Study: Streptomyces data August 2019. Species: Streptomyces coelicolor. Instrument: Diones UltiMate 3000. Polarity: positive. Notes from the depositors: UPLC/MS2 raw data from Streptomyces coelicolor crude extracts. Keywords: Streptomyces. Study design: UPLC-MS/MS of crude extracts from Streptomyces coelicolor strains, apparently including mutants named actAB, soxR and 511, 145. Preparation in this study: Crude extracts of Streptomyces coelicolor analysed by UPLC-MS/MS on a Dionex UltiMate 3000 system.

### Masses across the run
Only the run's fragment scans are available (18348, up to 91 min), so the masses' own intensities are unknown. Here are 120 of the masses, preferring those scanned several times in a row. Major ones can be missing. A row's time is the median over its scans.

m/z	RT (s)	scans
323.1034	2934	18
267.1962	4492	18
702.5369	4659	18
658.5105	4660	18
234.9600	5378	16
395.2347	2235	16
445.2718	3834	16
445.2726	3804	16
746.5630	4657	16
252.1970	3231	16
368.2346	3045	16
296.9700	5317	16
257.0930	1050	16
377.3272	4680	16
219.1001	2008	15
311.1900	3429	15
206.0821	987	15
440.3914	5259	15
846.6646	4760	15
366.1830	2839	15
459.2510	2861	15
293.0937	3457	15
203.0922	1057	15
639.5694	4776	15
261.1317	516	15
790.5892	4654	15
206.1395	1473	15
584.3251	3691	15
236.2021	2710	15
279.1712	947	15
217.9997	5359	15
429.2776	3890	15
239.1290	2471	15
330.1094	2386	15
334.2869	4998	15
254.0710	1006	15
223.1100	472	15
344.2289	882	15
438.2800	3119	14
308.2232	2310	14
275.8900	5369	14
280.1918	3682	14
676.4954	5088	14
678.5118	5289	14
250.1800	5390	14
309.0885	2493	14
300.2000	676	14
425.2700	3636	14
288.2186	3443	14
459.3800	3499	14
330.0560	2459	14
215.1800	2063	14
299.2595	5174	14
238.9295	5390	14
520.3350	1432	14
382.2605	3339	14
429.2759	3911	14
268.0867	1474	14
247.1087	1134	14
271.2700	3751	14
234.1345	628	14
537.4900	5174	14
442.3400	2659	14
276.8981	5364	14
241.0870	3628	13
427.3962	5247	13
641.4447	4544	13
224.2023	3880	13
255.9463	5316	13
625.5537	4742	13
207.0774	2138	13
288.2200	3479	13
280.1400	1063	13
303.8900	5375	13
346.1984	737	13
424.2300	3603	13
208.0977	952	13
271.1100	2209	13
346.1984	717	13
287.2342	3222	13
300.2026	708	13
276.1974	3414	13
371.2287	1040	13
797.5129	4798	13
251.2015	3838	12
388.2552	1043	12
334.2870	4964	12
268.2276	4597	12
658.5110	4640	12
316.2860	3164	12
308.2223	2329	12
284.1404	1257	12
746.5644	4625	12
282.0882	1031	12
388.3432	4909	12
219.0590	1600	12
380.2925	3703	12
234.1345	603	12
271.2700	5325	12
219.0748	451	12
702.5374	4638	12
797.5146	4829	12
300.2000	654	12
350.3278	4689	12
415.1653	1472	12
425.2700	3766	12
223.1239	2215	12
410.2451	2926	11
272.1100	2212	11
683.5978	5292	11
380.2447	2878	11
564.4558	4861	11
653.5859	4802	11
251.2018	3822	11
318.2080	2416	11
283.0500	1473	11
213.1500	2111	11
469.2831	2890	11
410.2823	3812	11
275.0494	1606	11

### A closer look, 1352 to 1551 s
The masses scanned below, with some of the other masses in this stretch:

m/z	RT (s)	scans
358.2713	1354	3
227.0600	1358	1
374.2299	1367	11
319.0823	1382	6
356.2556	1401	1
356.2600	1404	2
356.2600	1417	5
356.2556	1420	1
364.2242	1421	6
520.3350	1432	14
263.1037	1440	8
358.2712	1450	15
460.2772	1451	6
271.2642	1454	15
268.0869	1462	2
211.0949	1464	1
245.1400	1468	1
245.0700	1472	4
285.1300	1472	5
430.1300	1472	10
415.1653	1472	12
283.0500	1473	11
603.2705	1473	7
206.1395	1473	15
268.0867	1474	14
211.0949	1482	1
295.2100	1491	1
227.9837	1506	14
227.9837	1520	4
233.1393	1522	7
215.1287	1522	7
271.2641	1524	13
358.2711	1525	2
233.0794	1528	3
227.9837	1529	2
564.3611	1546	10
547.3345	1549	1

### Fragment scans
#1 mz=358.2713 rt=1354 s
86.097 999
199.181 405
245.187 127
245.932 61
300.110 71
Ion C18H36N3O4+, likely [M+H]+ of C18H35N3O4; structure open.
Peak formulas, by exact mass: 86.097 = C5H12N+; 199.181 = C11H23N2O+; 245.187 = C12H25N2O3+
Candidates for C18H35N3O4 [M+H]+, with the chance of each: Leu-leu-leu, CC(C)CC(N)C(=O)NC(CC(C)C)C(=O)NC(CC(C)C)C(=O)O 0.15; Ile-Ile-Ile, CCC(C)C(N)C(=O)NC(C(=O)NC(C(=O)O)C(C)CC)C(C)CC 0.04; something else 0.81

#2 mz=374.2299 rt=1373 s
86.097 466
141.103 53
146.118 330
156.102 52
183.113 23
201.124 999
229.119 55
Ion C17H32N3O6+, likely [M+H]+ of C17H31N3O6; structure open.

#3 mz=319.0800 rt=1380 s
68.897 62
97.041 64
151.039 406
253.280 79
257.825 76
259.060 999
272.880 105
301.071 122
Neutral losses: C2H4O2 to 259.060. Tentative formulas, best first: C11H20KO8+ 0.55; C12H11N6O5+ 0.29. Top candidate: [M+K]+ of C11H20O8. Assuming C11H20KO8+: assigned ions: 301.071 C11H18KO7+, 259.060 C9H16KO6+, 151.039 C8H7O3+. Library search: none.

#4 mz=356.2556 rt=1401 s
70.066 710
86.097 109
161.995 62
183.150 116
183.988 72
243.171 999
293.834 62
Ion C18H34N3O4+, likely [M+H]+ of C18H33N3O4; structure open.
Peak formulas, by exact mass: 70.066 = C4H8N+; 86.097 = C5H12N+; 183.150 = C10H19N2O+; 243.171 = C12H23N2O3+

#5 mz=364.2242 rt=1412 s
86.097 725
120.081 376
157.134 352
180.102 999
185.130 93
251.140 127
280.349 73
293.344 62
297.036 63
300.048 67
Ion C19H30N3O4+, likely [M+H]+ of C19H29N3O4; structure open.
Peak formulas, by exact mass: 86.097 = C5H12N+; 120.081 = C8H10N+; 157.134 = C8H17N2O+; 180.102 = C10H14NO2+; 185.130 = C9H17N2O2+; 251.140 = C13H19N2O3+
Candidates for C19H29N3O4 [M+H]+, with the chance of each: COC(=O)C(Cc1ccccc1)NC(=O)C(C)NC(=O)C(N)CC(C)C (in silico) 0.14; COC(=O)C(Cc1ccccc1)NC(=O)C(CC(C)C)NC(=O)C(C)N (in silico) 0.04; something else 0.82

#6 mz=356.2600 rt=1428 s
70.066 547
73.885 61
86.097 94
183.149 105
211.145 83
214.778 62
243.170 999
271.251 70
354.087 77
Low-mass fragments fit 86.097 C5H12N+, 70.066 C4H8N+. Often a marker: 70.066 (proline immonium); isomers are possible. Formula: undetermined. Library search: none.

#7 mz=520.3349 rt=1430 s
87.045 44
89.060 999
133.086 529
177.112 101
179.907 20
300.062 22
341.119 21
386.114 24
Best structure, with high confidence: undecaethylene glycol, OCCOCCOCCOCCOCCOCCOCCOCCOCCOCCOCCO (C22H46O12, [M+NH4]+). Class: Organooxygen compounds.
Peak formulas, by exact mass: 87.045 = C4H7O2+; 89.060 = C4H9O2+ from *CCOCCO; 133.086 = C6H13O3+ from *CCOCCOCCO; 177.112 = C8H17O4+ from *CCOCCOCCOCCO
Candidates for C22H46O12 [M+NH4]+, with the chance of each: undecaethylene glycol, OCCOCCOCCOCCOCCOCCOCCOCCOCCOCCOCCO 0.95; something else 0.05

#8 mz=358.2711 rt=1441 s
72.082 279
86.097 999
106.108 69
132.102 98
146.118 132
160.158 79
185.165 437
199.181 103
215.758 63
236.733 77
Ion C18H36N3O4+, likely [M+H]+ of C18H35N3O4; structure open. Class: Polypeptides.
Peak formulas, by exact mass: 72.082 = C4H10N+; 86.097 = C5H12N+; 132.102 = C6H14NO2+; 146.118 = C7H16NO2+; 185.165 = C10H21N2O+; 199.181 = C11H23N2O+

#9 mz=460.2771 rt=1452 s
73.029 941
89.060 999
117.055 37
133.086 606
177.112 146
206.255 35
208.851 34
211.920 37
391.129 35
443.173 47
Ion C19H42NO11+, likely [M+NH4]+ of C19H38O11; structure open. Class: Carboxylic acids and derivatives.
Peak formulas, by exact mass: 73.029 = C3H5O2+; 89.060 = C4H9O2+; 133.086 = C6H13O3+; 177.112 = C8H17O4+
Candidates for C19H38O11 [M+NH4]+, with the chance of each: O=COCCOCCOCCOCCOCCOCCOCCOCCOCCO (in silico) 0.21; something else 0.79

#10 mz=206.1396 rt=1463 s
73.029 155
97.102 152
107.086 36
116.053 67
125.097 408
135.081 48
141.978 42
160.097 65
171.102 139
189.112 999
Composition C9H20NO4+; not identified further.

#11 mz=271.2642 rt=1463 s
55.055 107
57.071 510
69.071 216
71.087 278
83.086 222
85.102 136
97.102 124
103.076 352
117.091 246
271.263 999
Low-mass fragments fit 117.091 C6H13O2+, 103.076 C5H11O2+, 97.102 C7H13+, 85.102 C6H13+, 83.086 C6H11+, 71.087 C5H11+, 69.071 C5H9+. Formula: undetermined. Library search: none.

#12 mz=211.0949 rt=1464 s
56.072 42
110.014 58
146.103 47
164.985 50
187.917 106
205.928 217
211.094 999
Composition C9H16NaO4+; not identified further. This ion alone may not settle the call.

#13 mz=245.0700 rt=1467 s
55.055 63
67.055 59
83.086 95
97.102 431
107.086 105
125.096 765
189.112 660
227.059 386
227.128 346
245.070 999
Low-mass fragments fit 107.086 C8H11+, 97.102 C7H13+, 83.086 C6H11+, 67.055 C5H7+. Formula: undetermined. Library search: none.

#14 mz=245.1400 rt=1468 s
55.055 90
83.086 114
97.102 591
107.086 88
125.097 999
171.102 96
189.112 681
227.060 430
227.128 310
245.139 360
Composition C12H21O5+; not identified further.
Peak formulas, by exact mass: 55.055 = C4H7+; 83.086 = C6H11+; 97.102 = C7H13+; 107.086 = C8H11+; 125.097 = C8H13O+; 171.102 = C9H15O3+; 227.128 = C12H19O4+; 245.139 = C12H21O5+ precursor

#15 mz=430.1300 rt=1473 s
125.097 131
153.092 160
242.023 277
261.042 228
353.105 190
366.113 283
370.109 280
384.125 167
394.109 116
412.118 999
Neutral losses: 2 H2O to 394.109, CH2O2 to 384.125, C2H4O2 to 370.109. Low-mass fragments fit 125.097 C8H13O+. Tentative formulas, best first: C17H24N3O8S+ 0.29. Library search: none.

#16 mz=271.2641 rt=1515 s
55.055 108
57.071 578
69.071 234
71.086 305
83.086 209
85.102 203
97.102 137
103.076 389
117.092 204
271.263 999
Low-mass fragments fit 117.092 C6H13O2+, 103.076 C5H11O2+, 97.102 C7H13+, 85.102 C6H13+, 83.086 C6H11+, 71.086 C5H11+, 69.071 C5H9+. Formula: undetermined. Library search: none.

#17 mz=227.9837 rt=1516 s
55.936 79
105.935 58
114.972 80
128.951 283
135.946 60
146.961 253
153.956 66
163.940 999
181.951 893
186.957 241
Likely inorganic or metal-containing ion.

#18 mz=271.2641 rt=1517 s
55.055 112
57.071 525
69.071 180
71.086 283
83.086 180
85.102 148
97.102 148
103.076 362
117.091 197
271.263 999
Low-mass fragments fit 103.076 C5H11O2+, 97.102 C7H13+, 85.102 C6H13+, 83.086 C6H11+, 71.086 C5H11+, 69.071 C5H9+. Formula: undetermined. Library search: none.

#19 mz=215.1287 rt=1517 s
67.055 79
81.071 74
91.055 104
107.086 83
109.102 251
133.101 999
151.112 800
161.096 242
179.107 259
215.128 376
A weak lead: FA 11:2;O2, C11H18O4, [M+H]+.
Peak formulas, by exact mass: 67.055 = C5H7+; 81.071 = C6H9+; 91.055 = C7H7+; 107.086 = C8H11+; 109.102 = C8H13+; 133.101 = C10H13+; 151.112 = C10H15O+; 161.096 = C11H13O+; 179.107 = C11H15O2+; 215.128 = C11H19O4+ precursor

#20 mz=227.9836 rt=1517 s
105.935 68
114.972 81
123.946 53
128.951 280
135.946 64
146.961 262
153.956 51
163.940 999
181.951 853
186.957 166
Likely inorganic or metal-containing ion.

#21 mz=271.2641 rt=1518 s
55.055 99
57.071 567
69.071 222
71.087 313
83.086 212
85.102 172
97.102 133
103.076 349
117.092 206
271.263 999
Low-mass fragments fit 117.092 C6H13O2+, 103.076 C5H11O2+, 97.102 C7H13+, 85.102 C6H13+, 83.086 C6H11+, 71.087 C5H11+, 69.071 C5H9+. Formula: undetermined. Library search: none.

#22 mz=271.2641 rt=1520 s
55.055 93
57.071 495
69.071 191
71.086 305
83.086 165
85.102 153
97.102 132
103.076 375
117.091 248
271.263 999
Low-mass fragments fit 103.076 C5H11O2+, 97.102 C7H13+, 85.102 C6H13+, 83.086 C6H11+, 71.086 C5H11+, 69.071 C5H9+. Formula: undetermined. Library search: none.

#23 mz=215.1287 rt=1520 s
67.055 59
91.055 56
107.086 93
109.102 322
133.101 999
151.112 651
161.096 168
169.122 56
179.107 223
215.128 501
Composition C11H19O4+; not identified further.
Peak formulas, by exact mass: 67.055 = C5H7+; 91.055 = C7H7+; 107.086 = C8H11+; 109.102 = C8H13+; 133.101 = C10H13+; 151.112 = C10H15O+; 161.096 = C11H13O+; 215.128 = C11H19O4+ precursor

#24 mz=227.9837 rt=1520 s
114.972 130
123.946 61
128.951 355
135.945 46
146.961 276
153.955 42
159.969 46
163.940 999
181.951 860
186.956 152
Likely inorganic or metal-containing ion.

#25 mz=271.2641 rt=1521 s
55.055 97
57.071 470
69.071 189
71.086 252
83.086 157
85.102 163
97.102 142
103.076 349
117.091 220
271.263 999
Low-mass fragments fit 117.091 C6H13O2+, 103.076 C5H11O2+, 97.102 C7H13+, 85.102 C6H13+, 83.086 C6H11+, 71.086 C5H11+, 69.071 C5H9+. Formula: undetermined. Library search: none.

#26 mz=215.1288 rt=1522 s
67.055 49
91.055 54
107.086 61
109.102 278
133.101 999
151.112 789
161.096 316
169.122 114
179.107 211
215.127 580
Neutral losses: 2 H2O to 179.107, CH2O2 to 169.122, CH2O2 + H2O to 151.112. Low-mass fragments fit 109.102 C8H13+, 107.086 C8H11+. Formula: undetermined. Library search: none.

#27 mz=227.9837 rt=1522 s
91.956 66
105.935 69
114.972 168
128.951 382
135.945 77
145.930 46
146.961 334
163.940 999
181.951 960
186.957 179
Likely inorganic or metal-containing ion.

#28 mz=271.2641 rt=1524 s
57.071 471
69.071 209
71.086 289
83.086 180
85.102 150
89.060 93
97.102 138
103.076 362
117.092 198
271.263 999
Low-mass fragments fit 117.092 C6H13O2+, 103.076 C5H11O2+, 97.102 C7H13+, 89.060 C4H9O2+, 85.102 C6H13+, 83.086 C6H11+, 71.086 C5H11+, 69.071 C5H9+. Often a marker: 89.060 (polyethylene glycol unit); isomers are possible. Formula: undetermined. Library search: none.

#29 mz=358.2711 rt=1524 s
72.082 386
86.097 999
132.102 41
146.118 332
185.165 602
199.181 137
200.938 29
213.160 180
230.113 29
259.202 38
Ion C18H36N3O4+, likely [M+H]+ of C18H35N3O4; structure open. Class: Polypeptides.
Peak formulas, by exact mass: 72.082 = C4H10N+; 86.097 = C5H12N+; 132.102 = C6H14NO2+; 146.118 = C7H16NO2+; 199.181 = C11H23N2O+

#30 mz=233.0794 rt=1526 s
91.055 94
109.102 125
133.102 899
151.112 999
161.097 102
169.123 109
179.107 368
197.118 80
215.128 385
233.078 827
Low-mass fragments fit 133.102 C10H13+, 109.102 C8H13+, 91.055 C7H7+. Formula: undetermined. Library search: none.

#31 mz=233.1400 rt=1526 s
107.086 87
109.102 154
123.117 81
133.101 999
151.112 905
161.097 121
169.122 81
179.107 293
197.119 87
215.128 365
Ion C11H21O5+, likely [M+H]+ of C11H20O5; structure open.
Peak formulas, by exact mass: 107.086 = C8H11+; 109.102 = C8H13+; 123.117 = C9H15+; 133.101 = C10H13+; 151.112 = C10H15O+; 161.097 = C11H13O+; 169.122 = C10H17O2+; 179.107 = C11H15O2+; 197.119 = C11H17O3+; 215.128 = C11H19O4+
Candidates for C11H20O5 [M+H]+, with the chance of each: 3-hydroxyundecanedioic acid, O=C(O)CCCCCCCC(O)CC(=O)O 0.45; something else 0.55

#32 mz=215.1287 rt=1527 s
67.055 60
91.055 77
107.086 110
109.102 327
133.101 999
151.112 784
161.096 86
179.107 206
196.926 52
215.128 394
Elutes with scan 31, and together they fit one molecule, C11H20O5, as [M+H]+ there and [M+H-H2O]+ here. Going by this scan only: A weak lead: FA 11:2;O2, C11H18O4, [M+H]+.
Peak formulas, by exact mass: 67.055 = C5H7+; 91.055 = C7H7+; 107.086 = C8H11+; 109.102 = C8H13+; 133.101 = C10H13+; 151.112 = C10H15O+; 179.107 = C11H15O2+; 215.128 = C11H19O4+ precursor

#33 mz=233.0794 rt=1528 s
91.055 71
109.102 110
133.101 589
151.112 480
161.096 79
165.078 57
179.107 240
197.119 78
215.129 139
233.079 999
Composition C11H14NaO4+; not identified further. This ion alone may not settle the call.

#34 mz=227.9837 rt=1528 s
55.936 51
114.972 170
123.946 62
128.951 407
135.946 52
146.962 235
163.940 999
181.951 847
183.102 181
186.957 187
Likely inorganic or metal-containing ion.

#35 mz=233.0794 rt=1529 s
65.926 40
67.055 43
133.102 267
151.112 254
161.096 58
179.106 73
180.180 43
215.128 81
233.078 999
Low-mass fragments fit 133.102 C10H13+, 67.055 C5H7+. Formula: undetermined. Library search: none.

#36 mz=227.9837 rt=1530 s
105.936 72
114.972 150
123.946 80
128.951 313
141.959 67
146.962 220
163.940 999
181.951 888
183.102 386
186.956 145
Likely inorganic or metal-containing ion.

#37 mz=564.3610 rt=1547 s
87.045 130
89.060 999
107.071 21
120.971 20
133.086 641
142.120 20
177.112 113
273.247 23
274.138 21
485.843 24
Best structure, with high confidence: dodecaethylene glycol, OCCOCCOCCOCCOCCOCCOCCOCCOCCOCCOCCOCCO (C24H50O13, [M+NH4]+). Class: Organooxygen compounds.
Peak formulas, by exact mass: 87.045 = C4H7O2+; 89.060 = C4H9O2+ from *CCOCCO; 133.086 = C6H13O3+ from *CCOCCOCCO; 177.112 = C8H17O4+ from *CCOCCOCCOCCO
Candidates for C24H50O13 [M+NH4]+, with the chance of each: dodecaethylene glycol, OCCOCCOCCOCCOCCOCCOCCOCCOCCOCCOCCOCCO 0.96; something else 0.04

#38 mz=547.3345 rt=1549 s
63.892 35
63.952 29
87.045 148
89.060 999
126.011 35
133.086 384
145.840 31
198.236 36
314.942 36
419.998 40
Elutes with scan 37, and the two masses fit one molecule, C24H50O13, as [M+NH4]+ there and [M+H]+ here. Likely dodecaethylene glycol, OCCOCCOCCOCCOCCOCCOCCOCCOCCOCCOCCOCCO (C24H50O13, [M+H]+). Class: Organooxygen compounds.
Peak formulas, by exact mass: 87.045 = C4H7O2+; 89.060 = C4H9O2+ from *CCOCCO; 133.086 = C6H13O3+ from *CCOCCOCCO
Candidates for C24H50O13 [M+H]+, with the chance of each: dodecaethylene glycol, OCCOCCOCCOCCOCCOCCOCCOCCOCCOCCOCCOCCO 0.82; something else 0.18

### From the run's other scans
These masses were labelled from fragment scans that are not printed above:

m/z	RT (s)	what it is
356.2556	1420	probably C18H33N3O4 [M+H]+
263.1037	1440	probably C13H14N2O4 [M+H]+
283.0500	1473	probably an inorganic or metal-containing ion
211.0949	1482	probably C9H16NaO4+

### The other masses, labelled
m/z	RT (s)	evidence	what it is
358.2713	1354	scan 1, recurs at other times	probably C18H35N3O4 [M+H]+ (perhaps background, or a peak's tail)
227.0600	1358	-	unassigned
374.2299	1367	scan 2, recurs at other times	probably C17H31N3O6 [M+H]+ (perhaps background, or a peak's tail)
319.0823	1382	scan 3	unassigned
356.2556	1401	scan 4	probably C18H33N3O4 [M+H]+
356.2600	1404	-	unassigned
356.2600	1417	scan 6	unassigned
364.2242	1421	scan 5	probably C19H29N3O4 [M+H]+
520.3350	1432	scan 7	undecaethylene glycol, C22H46O12 [M+NH4]+, usually a lab contaminant
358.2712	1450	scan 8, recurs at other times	probably C18H35N3O4 [M+H]+ (perhaps background, or a peak's tail)
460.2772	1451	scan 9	probably C19H38O11 [M+NH4]+, in a PEG-type series, so probably a contaminant
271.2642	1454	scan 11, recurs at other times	unassigned (perhaps background, or a peak's tail)
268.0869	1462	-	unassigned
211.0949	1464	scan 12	probably C9H16NaO4+
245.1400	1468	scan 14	C12H21O5+
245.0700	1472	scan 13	unassigned
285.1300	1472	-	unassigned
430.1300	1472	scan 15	unassigned
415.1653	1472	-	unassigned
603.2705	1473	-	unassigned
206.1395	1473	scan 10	probably C9H20NO4+
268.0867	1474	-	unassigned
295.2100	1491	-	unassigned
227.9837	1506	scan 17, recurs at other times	probably an inorganic or metal-containing ion (perhaps background, or a peak's tail)
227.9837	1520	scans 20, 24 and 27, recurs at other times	probably an inorganic or metal-containing ion (perhaps background, or a peak's tail)
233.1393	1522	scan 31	probably C11H20O5 [M+H]+
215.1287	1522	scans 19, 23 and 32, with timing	tentatively FA 11:2;O2, C11H18O4 [M+H]+, though it may just be [M+H-H2O]+ of the molecule that gives 233.1393 (C11H20O5)
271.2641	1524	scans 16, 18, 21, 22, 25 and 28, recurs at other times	unassigned (perhaps background, or a peak's tail)
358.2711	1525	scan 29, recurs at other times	probably C18H35N3O4 [M+H]+ (perhaps background, or a peak's tail)
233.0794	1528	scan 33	probably C11H14NaO4+
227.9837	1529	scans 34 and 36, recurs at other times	probably an inorganic or metal-containing ion (perhaps background, or a peak's tail)
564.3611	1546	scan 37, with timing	probably [M+NH4]+ of the molecule that gives 547.3345 (likely dodecaethylene glycol), usually a lab contaminant
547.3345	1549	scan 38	likely dodecaethylene glycol, C24H50O13 [M+H]+, usually a lab contaminant

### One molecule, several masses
- At 1549 s, 2 masses probably come from one molecule, likely dodecaethylene glycol (C24H50O13), usually a lab contaminant: 547.3345 [M+H]+ and 564.3611 [M+NH4]+.